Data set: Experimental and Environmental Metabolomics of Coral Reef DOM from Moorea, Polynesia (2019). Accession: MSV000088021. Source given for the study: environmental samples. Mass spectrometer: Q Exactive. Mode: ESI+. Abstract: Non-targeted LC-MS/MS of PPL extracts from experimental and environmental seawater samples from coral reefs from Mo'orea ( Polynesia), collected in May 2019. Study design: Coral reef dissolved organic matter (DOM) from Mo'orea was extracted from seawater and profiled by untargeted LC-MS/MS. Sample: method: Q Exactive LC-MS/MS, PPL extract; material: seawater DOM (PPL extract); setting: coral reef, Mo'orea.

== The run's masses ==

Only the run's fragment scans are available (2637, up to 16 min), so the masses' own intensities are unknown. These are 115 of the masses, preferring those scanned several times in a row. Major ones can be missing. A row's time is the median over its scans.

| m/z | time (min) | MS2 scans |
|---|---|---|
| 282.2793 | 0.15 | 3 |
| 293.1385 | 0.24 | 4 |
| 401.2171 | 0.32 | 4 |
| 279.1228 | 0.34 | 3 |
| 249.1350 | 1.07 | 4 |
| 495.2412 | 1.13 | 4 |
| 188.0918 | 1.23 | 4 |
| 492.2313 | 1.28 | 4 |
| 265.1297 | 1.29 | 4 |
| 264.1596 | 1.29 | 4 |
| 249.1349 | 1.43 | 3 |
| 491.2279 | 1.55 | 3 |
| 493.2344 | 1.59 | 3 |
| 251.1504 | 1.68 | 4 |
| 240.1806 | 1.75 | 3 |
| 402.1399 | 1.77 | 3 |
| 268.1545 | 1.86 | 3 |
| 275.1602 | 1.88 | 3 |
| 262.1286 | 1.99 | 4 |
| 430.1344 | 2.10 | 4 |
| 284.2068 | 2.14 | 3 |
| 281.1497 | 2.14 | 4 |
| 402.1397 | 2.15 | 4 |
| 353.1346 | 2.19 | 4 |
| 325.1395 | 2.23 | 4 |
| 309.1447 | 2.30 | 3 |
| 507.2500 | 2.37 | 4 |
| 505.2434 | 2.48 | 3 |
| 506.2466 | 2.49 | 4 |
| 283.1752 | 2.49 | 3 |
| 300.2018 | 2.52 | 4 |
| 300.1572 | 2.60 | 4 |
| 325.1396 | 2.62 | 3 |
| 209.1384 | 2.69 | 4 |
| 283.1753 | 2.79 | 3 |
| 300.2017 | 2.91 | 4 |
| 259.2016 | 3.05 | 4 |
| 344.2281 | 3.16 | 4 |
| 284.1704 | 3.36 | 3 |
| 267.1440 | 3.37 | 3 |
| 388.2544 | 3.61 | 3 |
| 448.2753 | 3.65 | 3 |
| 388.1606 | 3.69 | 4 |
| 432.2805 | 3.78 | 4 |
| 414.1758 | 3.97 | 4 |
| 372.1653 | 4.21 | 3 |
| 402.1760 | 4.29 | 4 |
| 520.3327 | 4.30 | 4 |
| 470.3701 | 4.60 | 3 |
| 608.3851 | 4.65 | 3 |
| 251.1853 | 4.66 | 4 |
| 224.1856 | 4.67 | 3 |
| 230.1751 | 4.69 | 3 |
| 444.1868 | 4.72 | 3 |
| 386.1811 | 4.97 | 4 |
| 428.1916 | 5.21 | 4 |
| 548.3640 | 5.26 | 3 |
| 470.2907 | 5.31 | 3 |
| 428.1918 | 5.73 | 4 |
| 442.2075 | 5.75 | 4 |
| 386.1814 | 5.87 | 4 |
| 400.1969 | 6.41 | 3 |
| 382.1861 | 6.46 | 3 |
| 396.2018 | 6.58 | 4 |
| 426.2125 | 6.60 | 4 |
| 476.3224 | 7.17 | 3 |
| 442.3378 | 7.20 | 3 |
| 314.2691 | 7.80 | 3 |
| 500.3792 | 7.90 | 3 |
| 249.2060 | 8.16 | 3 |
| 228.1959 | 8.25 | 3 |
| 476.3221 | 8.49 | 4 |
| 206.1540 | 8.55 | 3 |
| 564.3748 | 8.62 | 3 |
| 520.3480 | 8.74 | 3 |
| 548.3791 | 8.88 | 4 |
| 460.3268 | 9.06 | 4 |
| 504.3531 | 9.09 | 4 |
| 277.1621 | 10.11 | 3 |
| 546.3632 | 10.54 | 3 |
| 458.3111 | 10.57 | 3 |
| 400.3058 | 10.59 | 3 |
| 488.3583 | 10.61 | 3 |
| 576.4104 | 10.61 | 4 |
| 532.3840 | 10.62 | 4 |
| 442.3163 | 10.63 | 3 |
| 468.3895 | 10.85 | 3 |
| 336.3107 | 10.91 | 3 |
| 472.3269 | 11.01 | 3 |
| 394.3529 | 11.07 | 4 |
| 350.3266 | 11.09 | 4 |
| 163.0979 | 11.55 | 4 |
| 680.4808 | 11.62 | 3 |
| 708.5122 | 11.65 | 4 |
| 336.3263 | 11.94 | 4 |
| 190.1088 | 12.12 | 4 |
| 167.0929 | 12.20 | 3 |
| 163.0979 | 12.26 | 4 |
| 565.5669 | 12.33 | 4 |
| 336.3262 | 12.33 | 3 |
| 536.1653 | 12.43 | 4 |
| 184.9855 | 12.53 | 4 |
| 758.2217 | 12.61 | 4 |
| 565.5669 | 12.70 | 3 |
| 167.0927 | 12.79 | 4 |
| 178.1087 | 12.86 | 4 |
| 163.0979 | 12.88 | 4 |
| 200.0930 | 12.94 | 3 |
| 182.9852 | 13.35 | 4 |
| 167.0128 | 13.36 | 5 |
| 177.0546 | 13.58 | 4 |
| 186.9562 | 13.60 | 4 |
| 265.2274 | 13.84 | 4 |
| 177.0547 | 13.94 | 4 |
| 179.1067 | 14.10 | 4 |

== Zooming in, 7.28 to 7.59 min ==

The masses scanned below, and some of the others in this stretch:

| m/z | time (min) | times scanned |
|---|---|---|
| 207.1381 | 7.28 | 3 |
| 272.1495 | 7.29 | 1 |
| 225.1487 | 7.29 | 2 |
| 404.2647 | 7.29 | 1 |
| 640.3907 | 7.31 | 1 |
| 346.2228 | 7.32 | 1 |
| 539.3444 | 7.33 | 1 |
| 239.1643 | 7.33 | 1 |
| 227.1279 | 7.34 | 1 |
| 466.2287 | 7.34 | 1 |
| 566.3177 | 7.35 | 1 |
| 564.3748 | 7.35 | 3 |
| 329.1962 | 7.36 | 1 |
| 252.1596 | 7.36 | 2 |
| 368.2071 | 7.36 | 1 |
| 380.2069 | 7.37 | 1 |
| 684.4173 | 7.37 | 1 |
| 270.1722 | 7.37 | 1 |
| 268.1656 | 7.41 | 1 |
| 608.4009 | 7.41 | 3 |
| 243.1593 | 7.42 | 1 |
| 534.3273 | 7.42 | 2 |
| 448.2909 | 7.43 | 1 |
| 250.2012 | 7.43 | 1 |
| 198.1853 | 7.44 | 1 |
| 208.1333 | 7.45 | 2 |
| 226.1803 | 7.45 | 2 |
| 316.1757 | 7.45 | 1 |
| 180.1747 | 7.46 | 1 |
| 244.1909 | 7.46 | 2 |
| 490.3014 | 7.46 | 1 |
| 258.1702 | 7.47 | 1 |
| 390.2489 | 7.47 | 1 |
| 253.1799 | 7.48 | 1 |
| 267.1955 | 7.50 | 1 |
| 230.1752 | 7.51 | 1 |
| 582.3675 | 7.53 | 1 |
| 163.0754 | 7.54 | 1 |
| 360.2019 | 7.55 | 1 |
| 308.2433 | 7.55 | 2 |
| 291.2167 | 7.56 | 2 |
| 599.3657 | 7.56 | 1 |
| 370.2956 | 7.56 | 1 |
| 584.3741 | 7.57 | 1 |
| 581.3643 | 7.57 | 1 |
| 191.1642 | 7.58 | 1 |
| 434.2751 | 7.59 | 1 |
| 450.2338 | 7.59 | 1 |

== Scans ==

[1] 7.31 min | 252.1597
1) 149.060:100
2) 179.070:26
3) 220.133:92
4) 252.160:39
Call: C14H22NO3+; most likely C14H21NO3 as [M+H]+. No structure assigned. Class: Benzene and substituted derivatives.
Fragment ions:
  149.060 = C9H9O2+
  179.070 = C10H11O3+ (loss of C4H11N)
  220.133 = C13H18NO2+ (loss of CH4O)
  252.160 = precursor
Structure candidates for C14H21NO3 [M+H]+, most likely first:
  0.14 CCN(CC)C(=O)c1cccc(C(OC)OC)c1 (in silico)
  0.04 N,N-diethyl-4-methoxy-3-(methoxymethyl)benzamide, CCN(CC)C(=O)c1ccc(OC)c(COC)c1
  0.82 something else

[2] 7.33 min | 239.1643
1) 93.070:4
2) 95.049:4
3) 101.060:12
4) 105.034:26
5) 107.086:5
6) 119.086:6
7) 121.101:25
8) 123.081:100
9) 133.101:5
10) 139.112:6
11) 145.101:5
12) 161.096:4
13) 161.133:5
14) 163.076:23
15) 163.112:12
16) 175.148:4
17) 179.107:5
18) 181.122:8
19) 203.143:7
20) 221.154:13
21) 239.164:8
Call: Composition C14H23O3+; not identified further.
Fragment ions:
  93.070 = C7H9+
  95.049 = C6H7O+
  101.060 = C5H9O2+
  105.034 = C7H5O+
  107.086 = C8H11+
  119.086 = C9H11+
  121.101 = C9H13+
  123.081 = C8H11O+
  133.101 = C10H13+
  139.112 = C9H15O+
  145.101 = C11H13+
  161.096 = C11H13O+
  161.133 = C12H17+ (loss of C2H6O3)
  163.112 = C11H15O+ (loss of C3H8O2)
  175.148 = C13H19+ (loss of CH2O2 + H2O)
  179.107 = C11H15O2+ (loss of C3H8O)
  181.122 = C11H17O2+ (loss of C3H6O)
  203.143 = C14H19O+ (loss of 2 H2O)
  221.154 = C14H21O2+ (loss of H2O)
  239.164 = precursor

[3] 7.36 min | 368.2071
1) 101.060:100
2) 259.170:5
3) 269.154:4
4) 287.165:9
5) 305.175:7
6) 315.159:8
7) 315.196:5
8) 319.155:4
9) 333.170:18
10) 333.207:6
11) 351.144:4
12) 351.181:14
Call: C19H30NO6+; most likely C19H26O6 as [M+NH4]+. No structure assigned.
Fragment ions:
  101.060 = C5H9O2+
  259.170 = C17H23O2+
  269.154 = C18H21O2+
  287.165 = C18H23O3+
  305.175 = C18H25O4+ (loss of CH5NO2)
  315.159 = C19H23O4+ (loss of 2 H2O + NH3)
  319.155 = C18H23O5+
  333.170 = C19H25O5+ (loss of H2O + NH3)
  351.181 = C19H27O6+ (loss of NH3)

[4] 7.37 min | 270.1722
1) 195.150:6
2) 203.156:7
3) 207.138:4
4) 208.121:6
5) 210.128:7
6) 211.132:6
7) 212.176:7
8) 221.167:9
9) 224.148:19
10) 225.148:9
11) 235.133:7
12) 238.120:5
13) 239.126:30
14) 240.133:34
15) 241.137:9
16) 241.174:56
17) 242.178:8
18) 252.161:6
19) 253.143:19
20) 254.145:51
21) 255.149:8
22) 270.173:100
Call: Neutral losses: H2O to 252.161.

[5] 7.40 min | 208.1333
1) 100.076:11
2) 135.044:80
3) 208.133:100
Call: Composition C12H18NO2+; not identified further. Class: Benzene and substituted derivatives.
Fragment ions:
  100.076 = C5H10NO+
  135.044 = C8H7O2+ (loss of C4H11N)
  208.133 = precursor

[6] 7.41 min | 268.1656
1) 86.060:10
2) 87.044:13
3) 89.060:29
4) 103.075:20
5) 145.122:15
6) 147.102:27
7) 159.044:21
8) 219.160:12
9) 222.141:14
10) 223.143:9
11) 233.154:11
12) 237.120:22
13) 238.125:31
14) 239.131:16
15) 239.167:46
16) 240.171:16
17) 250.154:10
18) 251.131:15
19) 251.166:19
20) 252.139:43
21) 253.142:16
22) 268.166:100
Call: Neutral losses: H2O to 250.154. Small ions: 147.102 C7H15O3+, 145.122 C8H17O2+, 103.075 C5H11O2+, 89.060 C4H9O2+, 87.044 C4H7O2+, 86.060 C4H8NO+.

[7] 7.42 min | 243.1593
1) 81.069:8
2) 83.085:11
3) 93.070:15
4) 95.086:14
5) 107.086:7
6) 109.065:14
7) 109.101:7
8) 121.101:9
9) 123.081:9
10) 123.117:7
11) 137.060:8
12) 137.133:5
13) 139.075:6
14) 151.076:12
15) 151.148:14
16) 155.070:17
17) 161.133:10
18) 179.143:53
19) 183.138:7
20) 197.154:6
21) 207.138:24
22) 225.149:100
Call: C13H23O4+; most likely C13H22O4 as [M+H]+. No structure assigned.
Fragment ions:
  81.069 = C6H9+
  83.085 = C6H11+
  93.070 = C7H9+
  95.086 = C7H11+
  107.086 = C8H11+
  109.065 = C7H9O+
  109.101 = C8H13+
  121.101 = C9H13+
  123.081 = C8H11O+
  123.117 = C9H15+
  137.133 = C10H17+
  139.075 = C8H11O2+
  151.148 = C11H19+ (loss of C2H4O4)
  155.070 = C8H11O3+ (loss of C5H12O)
  161.133 = C12H17+
  179.143 = C12H19O+ (loss of CH2O2 + H2O)
  183.138 = C11H19O2+ (loss of C2H4O2)
  197.154 = C12H21O2+ (loss of CH2O2)
  207.138 = C13H19O2+ (loss of 2 H2O)
  225.149 = C13H21O3+ (loss of H2O)

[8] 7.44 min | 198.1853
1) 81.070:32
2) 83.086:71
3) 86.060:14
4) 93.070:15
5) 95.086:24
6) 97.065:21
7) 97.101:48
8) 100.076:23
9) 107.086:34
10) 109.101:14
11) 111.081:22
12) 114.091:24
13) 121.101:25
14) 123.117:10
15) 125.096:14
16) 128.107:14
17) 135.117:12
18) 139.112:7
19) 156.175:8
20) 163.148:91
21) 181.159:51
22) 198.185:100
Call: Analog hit: 3-hydroxylauric acid | CCCCCCCCCC(O)CC(=O)O | [M+H-H2O]+ | delta -0.9840 | +HN -O. Ion formula C12H24NO+. Likely change: O replaced by NH (such as acid to amide).
Fragment ions:
  81.070 = C6H9+
  83.086 = C6H11+
  86.060 = C4H8NO+
  93.070 = C7H9+
  95.086 = C7H11+
  97.065 = C6H9O+
  97.101 = C7H13+
  100.076 = C5H10NO+ (loss of C7H14)
  107.086 = C8H11+
  109.101 = C8H13+ (loss of C4H11NO)
  111.081 = C7H11O+ (loss of C5H13N)
  114.091 = C6H12NO+ (loss of C6H12)
  121.101 = C9H13+
  123.117 = C9H15+ (loss of C3H9NO)
  125.096 = C8H13O+ (loss of C4H11N)
  128.107 = C7H14NO+ (loss of C5H10)
  135.117 = C10H15+
  139.112 = C9H15O+ (loss of C3H9N)
  163.148 = C12H19+ (loss of H2O + NH3)
  181.159 = C12H21O+ (loss of NH3)
  198.185 = precursor

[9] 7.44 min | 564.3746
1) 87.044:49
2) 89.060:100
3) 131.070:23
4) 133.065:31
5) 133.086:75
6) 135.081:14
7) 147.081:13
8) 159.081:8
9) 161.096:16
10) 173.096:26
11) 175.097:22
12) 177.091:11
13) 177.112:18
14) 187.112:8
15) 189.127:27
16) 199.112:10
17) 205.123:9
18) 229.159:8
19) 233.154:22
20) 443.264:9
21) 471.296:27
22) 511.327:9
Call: C28H54NO10+; most likely C28H50O10 as [M+NH4]+. No structure assigned.
Fragment ions:
  87.044 = C4H7O2+
  89.060 = C4H9O2+
  131.070 = C6H11O3+
  133.065 = C9H9O+
  133.086 = C6H13O3+
  135.081 = C9H11O+
  147.081 = C10H11O+
  159.081 = C11H11O+
  161.096 = C11H13O+
  173.096 = C12H13O+
  175.097 = C8H15O4+
  177.091 = C11H13O2+
  177.112 = C8H17O4+
  187.112 = C13H15O+
  189.127 = C13H17O+
  199.112 = C14H15O+
  205.123 = C13H17O2+
  229.159 = C16H21O+
  233.154 = C15H21O2+
  471.296 = C25H43O8+
  511.327 = C28H47O8+ (loss of 2 H2O + NH3)

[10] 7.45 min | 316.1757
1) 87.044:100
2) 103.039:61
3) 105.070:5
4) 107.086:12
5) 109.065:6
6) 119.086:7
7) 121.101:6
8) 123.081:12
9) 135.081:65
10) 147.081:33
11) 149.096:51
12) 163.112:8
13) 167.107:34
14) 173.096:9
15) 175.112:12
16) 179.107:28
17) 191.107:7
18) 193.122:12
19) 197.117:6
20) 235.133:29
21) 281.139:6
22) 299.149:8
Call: Composition C15H26NO6+; not identified further.
Fragment ions:
  87.044 = C4H7O2+
  103.039 = C4H7O3+
  105.070 = C8H9+
  107.086 = C8H11+
  109.065 = C7H9O+
  119.086 = C9H11+
  121.101 = C9H13+
  123.081 = C8H11O+
  135.081 = C9H11O+
  147.081 = C10H11O+
  149.096 = C10H13O+
  163.112 = C11H15O+
  167.107 = C10H15O2+
  173.096 = C12H13O+
  175.112 = C12H15O+
  179.107 = C11H15O2+
  191.107 = C12H15O2+
  193.122 = C12H17O2+
  197.117 = C11H17O3+
  235.133 = C14H19O3+
  281.139 = C15H21O5+ (loss of H2O + NH3)
  299.149 = C15H23O6+ (loss of NH3)

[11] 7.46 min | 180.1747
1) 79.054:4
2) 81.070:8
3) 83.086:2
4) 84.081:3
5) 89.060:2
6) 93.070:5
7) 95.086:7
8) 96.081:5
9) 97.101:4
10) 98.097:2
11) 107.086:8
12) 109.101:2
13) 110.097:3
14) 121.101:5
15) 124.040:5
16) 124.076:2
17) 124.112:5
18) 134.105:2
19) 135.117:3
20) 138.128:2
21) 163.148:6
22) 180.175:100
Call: Composition C12H22N+; not identified further. May be an in-source fragment.
Fragment ions:
  79.054 = C6H7+
  81.070 = C6H9+ (loss of C6H13N)
  83.086 = C6H11+ (loss of C6H11N)
  84.081 = C5H10N+ (loss of C7H12)
  93.070 = C7H9+ (loss of C5H13N)
  95.086 = C7H11+ (loss of C5H11N)
  96.081 = C6H10N+ (loss of C6H12)
  97.101 = C7H13+ (loss of C5H9N)
  98.097 = C6H12N+ (loss of C6H10)
  107.086 = C8H11+ (loss of C4H11N)
  109.101 = C8H13+ (loss of C4H9N)
  110.097 = C7H12N+ (loss of C5H10)
  121.101 = C9H13+ (loss of C3H9N)
  124.112 = C8H14N+ (loss of C4H8)
  135.117 = C10H15+ (loss of C2H7N)
  138.128 = C9H16N+ (loss of C3H6)
  163.148 = C12H19+ (loss of NH3)
  180.175 = precursor

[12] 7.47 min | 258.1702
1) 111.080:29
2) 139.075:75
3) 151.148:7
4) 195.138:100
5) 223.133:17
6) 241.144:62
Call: Composition C13H24NO4+; not identified further.
Fragment ions:
  111.080 = C7H11O+
  139.075 = C8H11O2+
  151.148 = C11H19+
  195.138 = C12H19O2+ (loss of CH5NO2)
  223.133 = C13H19O3+ (loss of H2O + NH3)
  241.144 = C13H21O4+ (loss of NH3)

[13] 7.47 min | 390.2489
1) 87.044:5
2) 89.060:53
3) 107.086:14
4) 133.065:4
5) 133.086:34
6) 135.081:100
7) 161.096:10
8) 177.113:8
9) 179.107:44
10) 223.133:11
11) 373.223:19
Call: C19H36NO7+; most likely C19H32O7 as [M+NH4]+. No structure assigned.
Fragment ions:
  87.044 = C4H7O2+
  89.060 = C4H9O2+
  107.086 = C8H11+
  133.065 = C9H9O+
  133.086 = C6H13O3+
  135.081 = C9H11O+
  161.096 = C11H13O+
  177.113 = C8H17O4+
  179.107 = C11H15O2+
  373.223 = C19H33O7+ (loss of NH3)
Structure candidates for C19H32O7 [M+NH4]+, most likely first:
  0.10 Cc1ccc(OCCOCCOCCOCCOCCOCCO)cc1 (in silico)
  0.03 Cc1cccc(OCCOCCOCCOCCOCCOCCO)c1 (in silico)
  0.87 something else

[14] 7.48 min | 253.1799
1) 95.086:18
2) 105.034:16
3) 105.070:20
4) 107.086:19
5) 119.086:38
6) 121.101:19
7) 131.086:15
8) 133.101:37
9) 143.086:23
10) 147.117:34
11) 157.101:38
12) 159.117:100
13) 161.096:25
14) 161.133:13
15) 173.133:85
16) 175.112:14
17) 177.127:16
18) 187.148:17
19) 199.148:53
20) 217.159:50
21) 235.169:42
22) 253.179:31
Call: C15H25O3+; most likely C15H24O3 as [M+H]+. No structure assigned.
Fragment ions:
  95.086 = C7H11+
  105.034 = C7H5O+
  105.070 = C8H9+
  107.086 = C8H11+
  119.086 = C9H11+
  121.101 = C9H13+
  131.086 = C10H11+
  133.101 = C10H13+
  147.117 = C11H15+
  157.101 = C12H13+
  159.117 = C12H15+
  161.133 = C12H17+ (loss of C3H8O3)
  173.133 = C13H17+
  175.112 = C12H15O+
  177.127 = C12H17O+ (loss of C3H8O2)
  187.148 = C14H19+
  199.148 = C15H19+ (loss of 3 H2O)
  217.159 = C15H21O+ (loss of 2 H2O)
  235.169 = C15H23O2+ (loss of H2O)
  253.179 = precursor

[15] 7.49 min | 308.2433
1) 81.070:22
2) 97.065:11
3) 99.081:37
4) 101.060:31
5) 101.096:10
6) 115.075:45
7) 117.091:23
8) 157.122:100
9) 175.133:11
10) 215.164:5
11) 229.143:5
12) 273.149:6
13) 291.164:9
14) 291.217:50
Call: C15H34NO5+; most likely C15H30O5 as [M+NH4]+. No structure assigned.
Fragment ions:
  81.070 = C6H9+
  97.065 = C6H9O+
  99.081 = C6H11O+
  101.060 = C5H9O2+
  101.096 = C6H13O+
  115.075 = C6H11O2+
  117.091 = C6H13O2+
  157.122 = C9H17O2+
  175.133 = C9H19O3+
  215.164 = C12H23O3+
  291.217 = C15H31O5+ (loss of NH3)

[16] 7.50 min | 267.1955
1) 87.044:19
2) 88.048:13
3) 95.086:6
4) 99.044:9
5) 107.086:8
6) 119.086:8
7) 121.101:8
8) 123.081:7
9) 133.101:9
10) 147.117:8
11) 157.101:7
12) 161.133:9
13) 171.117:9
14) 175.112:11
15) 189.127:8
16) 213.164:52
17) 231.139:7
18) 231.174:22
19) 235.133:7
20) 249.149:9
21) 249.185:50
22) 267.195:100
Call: C16H27O3+; most likely C16H26O3 as [M+H]+. No structure assigned.
Fragment ions:
  87.044 = C4H7O2+
  95.086 = C7H11+
  99.044 = C5H7O2+
  107.086 = C8H11+
  119.086 = C9H11+
  121.101 = C9H13+
  123.081 = C8H11O+
  133.101 = C10H13+
  147.117 = C11H15+
  161.133 = C12H17+
  171.117 = C13H15+
  189.127 = C13H17O+
  213.164 = C16H21+ (loss of 3 H2O)
  231.174 = C16H23O+ (loss of 2 H2O)
  249.185 = C16H25O2+ (loss of H2O)
  267.195 = precursor

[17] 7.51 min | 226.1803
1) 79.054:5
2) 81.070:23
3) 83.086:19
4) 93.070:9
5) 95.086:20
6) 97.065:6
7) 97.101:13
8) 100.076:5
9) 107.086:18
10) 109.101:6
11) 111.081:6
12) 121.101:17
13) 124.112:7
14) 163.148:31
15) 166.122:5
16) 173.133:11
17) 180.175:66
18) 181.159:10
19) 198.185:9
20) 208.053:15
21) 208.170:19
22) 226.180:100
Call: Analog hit: Brassylic acid | O=C(O)CCCCCCCCCCCC(=O)O | [M+H-H2O]+ | delta -0.9840 | +HN -O. Ion formula C13H24NO2+. The scaffold is a hypothesis.
Fragment ions:
  79.054 = C6H7+
  81.070 = C6H9+
  83.086 = C6H11+
  93.070 = C7H9+
  95.086 = C7H11+
  97.065 = C6H9O+
  97.101 = C7H13+
  100.076 = C5H10NO+
  107.086 = C8H11+
  109.101 = C8H13+
  111.081 = C7H11O+
  121.101 = C9H13+
  124.112 = C8H14N+
  163.148 = C12H19+ (loss of CH5NO2)
  173.133 = C13H17+ (loss of 2 H2O + NH3)
  180.175 = C12H22N+ (loss of CH2O2)
  181.159 = C12H21O+ (loss of CH3NO)
  208.170 = C13H22NO+ (loss of H2O)
  226.180 = precursor

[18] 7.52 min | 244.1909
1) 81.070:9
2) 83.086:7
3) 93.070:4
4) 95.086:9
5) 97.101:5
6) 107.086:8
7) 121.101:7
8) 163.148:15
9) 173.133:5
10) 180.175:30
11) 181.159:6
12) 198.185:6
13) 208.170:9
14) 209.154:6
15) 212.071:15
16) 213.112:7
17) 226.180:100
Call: C13H26NO3+; most likely C13H25NO3 as [M+H]+. No structure assigned. Class: Fatty Acyls.
Fragment ions:
  81.070 = C6H9+
  83.086 = C6H11+
  93.070 = C7H9+
  95.086 = C7H11+
  97.101 = C7H13+
  107.086 = C8H11+
  121.101 = C9H13+
  163.148 = C12H19+
  173.133 = C13H17+
  180.175 = C12H22N+ (loss of CH2O2 + H2O)
  181.159 = C12H21O+ (loss of CH5NO2)
  198.185 = C12H24NO+ (loss of CH2O2)
  208.170 = C13H22NO+ (loss of 2 H2O)
  209.154 = C13H21O2+ (loss of H2O + NH3)
  226.180 = C13H24NO2+ (loss of H2O)
Structure candidates for C13H25NO3 [M+H]+, most likely first:
  0.21 13-amino-13-oxotridecanoic acid, NC(=O)CCCCCCCCCCCC(=O)O (in silico)
  0.79 something else

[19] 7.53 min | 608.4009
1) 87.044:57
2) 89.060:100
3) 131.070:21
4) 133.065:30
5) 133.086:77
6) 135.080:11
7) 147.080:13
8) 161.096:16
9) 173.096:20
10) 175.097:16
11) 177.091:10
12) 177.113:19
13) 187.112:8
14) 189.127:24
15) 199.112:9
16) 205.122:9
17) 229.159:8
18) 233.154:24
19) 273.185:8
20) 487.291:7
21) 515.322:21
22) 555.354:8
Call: Ranked ion formulas (unconfirmed): C30H58NO11+ 0.68. Top candidate: [M+NH4]+ of C30H54O11. If C30H58NO11+: assigned product ions: 555.354 C30H51O9+, 515.322 C27H47O9+, 273.185 C18H25O2+, 233.154 C15H21O2+, 229.159 C16H21O+, 205.122 C13H17O2+, 199.112 C14H15O+, 189.127 C13H17O+, 187.112 C13H15O+, 177.113 C8H17O4+, 177.091 C11H13O2+, 175.097 C8H15O4+, 173.096 C12H13O+, 161.096 C11H13O+, 147.080 C10H11O+, 135.080 C9H11O+, 133.086 C6H13O3+, 133.065 C9H9O+, 131.070 C6H11O3+, 89.060 C4H9O2+, 87.044 C4H7O2+.

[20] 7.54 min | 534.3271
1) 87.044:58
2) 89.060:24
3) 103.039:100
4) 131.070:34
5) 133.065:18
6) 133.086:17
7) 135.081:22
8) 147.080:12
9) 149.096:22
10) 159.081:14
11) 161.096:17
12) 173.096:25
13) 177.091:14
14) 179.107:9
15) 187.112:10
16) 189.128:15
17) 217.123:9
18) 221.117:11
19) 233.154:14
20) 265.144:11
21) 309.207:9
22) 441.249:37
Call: C26H48NO10+; most likely C26H44O10 as [M+NH4]+. No structure assigned.
Fragment ions:
  87.044 = C4H7O2+
  89.060 = C4H9O2+
  103.039 = C4H7O3+
  131.070 = C6H11O3+
  133.065 = C9H9O+
  133.086 = C6H13O3+
  135.081 = C9H11O+
  147.080 = C10H11O+
  149.096 = C10H13O+
  159.081 = C11H11O+
  161.096 = C11H13O+
  173.096 = C12H13O+
  177.091 = C11H13O2+
  179.107 = C11H15O2+
  187.112 = C13H15O+
  189.128 = C13H17O+
  217.123 = C14H17O2+
  221.117 = C13H17O3+
  233.154 = C15H21O2+
  265.144 = C15H21O4+
  309.207 = C18H29O4+
  441.249 = C23H37O8+

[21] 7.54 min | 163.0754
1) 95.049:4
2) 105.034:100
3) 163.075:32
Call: Composition C10H11O2+; not identified further.
Fragment ions:
  95.049 = C6H7O+ (loss of C4H4O)
  105.034 = C7H5O+ (loss of C3H6O)
  163.075 = precursor

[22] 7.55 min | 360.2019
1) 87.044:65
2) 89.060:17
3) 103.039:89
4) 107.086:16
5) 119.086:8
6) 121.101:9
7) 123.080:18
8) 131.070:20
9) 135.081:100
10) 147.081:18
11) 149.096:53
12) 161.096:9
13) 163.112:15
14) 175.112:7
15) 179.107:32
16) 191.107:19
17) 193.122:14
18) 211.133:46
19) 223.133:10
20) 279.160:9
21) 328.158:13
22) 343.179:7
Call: C17H30NO7+; most likely C17H26O7 as [M+NH4]+. No structure assigned.
Fragment ions:
  87.044 = C4H7O2+
  89.060 = C4H9O2+
  103.039 = C4H7O3+
  107.086 = C8H11+
  119.086 = C9H11+
  121.101 = C9H13+
  123.080 = C8H11O+
  131.070 = C6H11O3+
  135.081 = C9H11O+
  147.081 = C10H11O+
  149.096 = C10H13O+
  161.096 = C11H13O+
  163.112 = C11H15O+
  175.112 = C12H15O+
  179.107 = C11H15O2+
  191.107 = C12H15O2+
  193.122 = C12H17O2+
  211.133 = C12H19O3+
  223.133 = C13H19O3+
  279.160 = C16H23O4+

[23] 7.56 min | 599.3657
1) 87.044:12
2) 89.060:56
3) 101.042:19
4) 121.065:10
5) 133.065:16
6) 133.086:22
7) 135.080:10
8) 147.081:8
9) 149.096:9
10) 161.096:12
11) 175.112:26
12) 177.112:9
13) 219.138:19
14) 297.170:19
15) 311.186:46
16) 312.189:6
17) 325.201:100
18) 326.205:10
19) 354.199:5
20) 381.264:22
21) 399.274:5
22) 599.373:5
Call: Ranked ion formulas (unconfirmed): C29H51N4O9+ 0.64. Top candidate: [M+H]+ of C29H50N4O9. If C29H51N4O9+: fragment formulas: 399.274 C22H39O6+, 381.264 C22H37O5+, 297.170 C16H25O5+, 219.138 C14H19O2+, 177.112 C8H17O4+, 175.112 C12H15O+, 161.096 C11H13O+, 149.096 C10H13O+, 147.081 C10H11O+, 135.080 C9H11O+, 133.086 C6H13O3+, 133.065 C9H9O+, 121.065 C8H9O+, 89.060 C4H9O2+, 87.044 C4H7O2+.

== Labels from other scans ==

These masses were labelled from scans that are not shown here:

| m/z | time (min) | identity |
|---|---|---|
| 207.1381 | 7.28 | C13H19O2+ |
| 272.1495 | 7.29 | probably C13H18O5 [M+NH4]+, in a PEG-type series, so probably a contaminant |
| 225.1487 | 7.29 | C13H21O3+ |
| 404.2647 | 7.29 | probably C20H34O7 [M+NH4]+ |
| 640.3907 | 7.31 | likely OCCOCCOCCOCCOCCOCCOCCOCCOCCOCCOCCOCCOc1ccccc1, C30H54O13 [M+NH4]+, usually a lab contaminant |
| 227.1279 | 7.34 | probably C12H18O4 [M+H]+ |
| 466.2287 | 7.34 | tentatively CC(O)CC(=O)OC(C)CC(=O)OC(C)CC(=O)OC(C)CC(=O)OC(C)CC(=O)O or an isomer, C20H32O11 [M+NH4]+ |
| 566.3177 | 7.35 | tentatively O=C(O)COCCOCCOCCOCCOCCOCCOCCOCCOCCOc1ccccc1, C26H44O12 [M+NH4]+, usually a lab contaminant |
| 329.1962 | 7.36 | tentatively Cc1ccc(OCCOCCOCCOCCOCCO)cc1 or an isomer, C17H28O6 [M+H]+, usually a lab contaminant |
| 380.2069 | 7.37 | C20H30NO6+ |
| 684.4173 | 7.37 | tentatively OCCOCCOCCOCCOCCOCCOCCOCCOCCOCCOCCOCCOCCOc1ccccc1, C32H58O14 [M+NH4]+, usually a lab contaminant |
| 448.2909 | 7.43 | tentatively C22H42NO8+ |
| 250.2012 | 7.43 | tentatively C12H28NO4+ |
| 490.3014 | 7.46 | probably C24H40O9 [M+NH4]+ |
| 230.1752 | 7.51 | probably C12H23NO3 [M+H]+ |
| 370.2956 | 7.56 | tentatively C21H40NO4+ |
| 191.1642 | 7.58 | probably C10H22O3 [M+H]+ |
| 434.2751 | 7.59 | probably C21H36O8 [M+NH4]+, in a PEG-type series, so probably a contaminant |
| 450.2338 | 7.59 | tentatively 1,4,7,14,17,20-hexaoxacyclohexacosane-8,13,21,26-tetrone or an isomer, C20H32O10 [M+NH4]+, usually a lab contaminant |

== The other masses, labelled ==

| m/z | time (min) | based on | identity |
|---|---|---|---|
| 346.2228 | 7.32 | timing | probably [M+NH4]+ of the molecule that gives 329.1962 (tentatively Cc1ccc(OCCOCCOCCOCCOCCO)cc1 or an isomer), usually a lab contaminant |
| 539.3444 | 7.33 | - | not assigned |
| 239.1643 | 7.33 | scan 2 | C14H23O3+ |
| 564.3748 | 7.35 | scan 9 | probably C28H50O10 [M+NH4]+, in a PEG-type series, so probably a contaminant |
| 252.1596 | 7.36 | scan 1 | probably C14H21NO3 [M+H]+ |
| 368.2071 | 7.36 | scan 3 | probably C19H26O6 [M+NH4]+ |
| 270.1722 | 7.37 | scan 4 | not assigned |
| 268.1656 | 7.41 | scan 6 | not assigned |
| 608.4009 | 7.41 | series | probably an ethoxylated polymer, in a series with steps of C2H4O |
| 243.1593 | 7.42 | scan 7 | probably C13H22O4 [M+H]+ |
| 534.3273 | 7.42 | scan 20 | probably C26H44O10 [M+NH4]+ |
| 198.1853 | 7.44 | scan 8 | C12H24NO+ |
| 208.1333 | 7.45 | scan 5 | C12H18NO2+ |
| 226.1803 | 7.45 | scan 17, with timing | probably [M+H-H2O]+ of the molecule that gives 244.1909 (C13H25NO3) |
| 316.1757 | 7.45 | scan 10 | C15H26NO6+, in a PEG-type series, so probably a contaminant |
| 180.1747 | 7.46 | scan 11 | C12H22N+ |
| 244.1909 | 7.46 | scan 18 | probably C13H25NO3 [M+H]+ |
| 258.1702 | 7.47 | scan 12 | C13H24NO4+, in a PEG-type series, so probably a contaminant |
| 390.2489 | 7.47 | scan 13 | probably C19H32O7 [M+NH4]+, in a PEG-type series, so probably a contaminant |
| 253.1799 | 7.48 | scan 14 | probably C15H24O3 [M+H]+ |
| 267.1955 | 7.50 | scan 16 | probably C16H26O3 [M+H]+ |
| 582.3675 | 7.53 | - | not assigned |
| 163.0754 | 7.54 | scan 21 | C10H11O2+ |
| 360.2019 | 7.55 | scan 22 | probably C17H26O7 [M+NH4]+, in a PEG-type series, so probably a contaminant |
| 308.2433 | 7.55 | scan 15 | probably C15H30O5 [M+NH4]+ |
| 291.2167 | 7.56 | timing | probably [M+H]+ of the molecule that gives 308.2433 (C15H30O5) |
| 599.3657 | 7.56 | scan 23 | not assigned |
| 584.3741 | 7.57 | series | probably an ethoxylated polymer, in a series with steps of C2H4O |
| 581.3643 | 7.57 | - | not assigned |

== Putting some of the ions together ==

- At 7.36 min, 2 masses probably come from one molecule, tentatively Cc1ccc(OCCOCCOCCOCCOCCO)cc1 or an isomer (C17H28O6), usually a lab contaminant: 329.1962 [M+H]+ and 346.2228 [M+NH4]+.
- At 7.46 min, 2 masses probably come from one molecule, C13H25NO3: 244.1909 [M+H]+ and 226.1803 [M+H-H2O]+.
- At 7.55 min, 2 masses probably come from one molecule, C15H30O5: 308.2433 [M+NH4]+ and 291.2167 [M+H]+.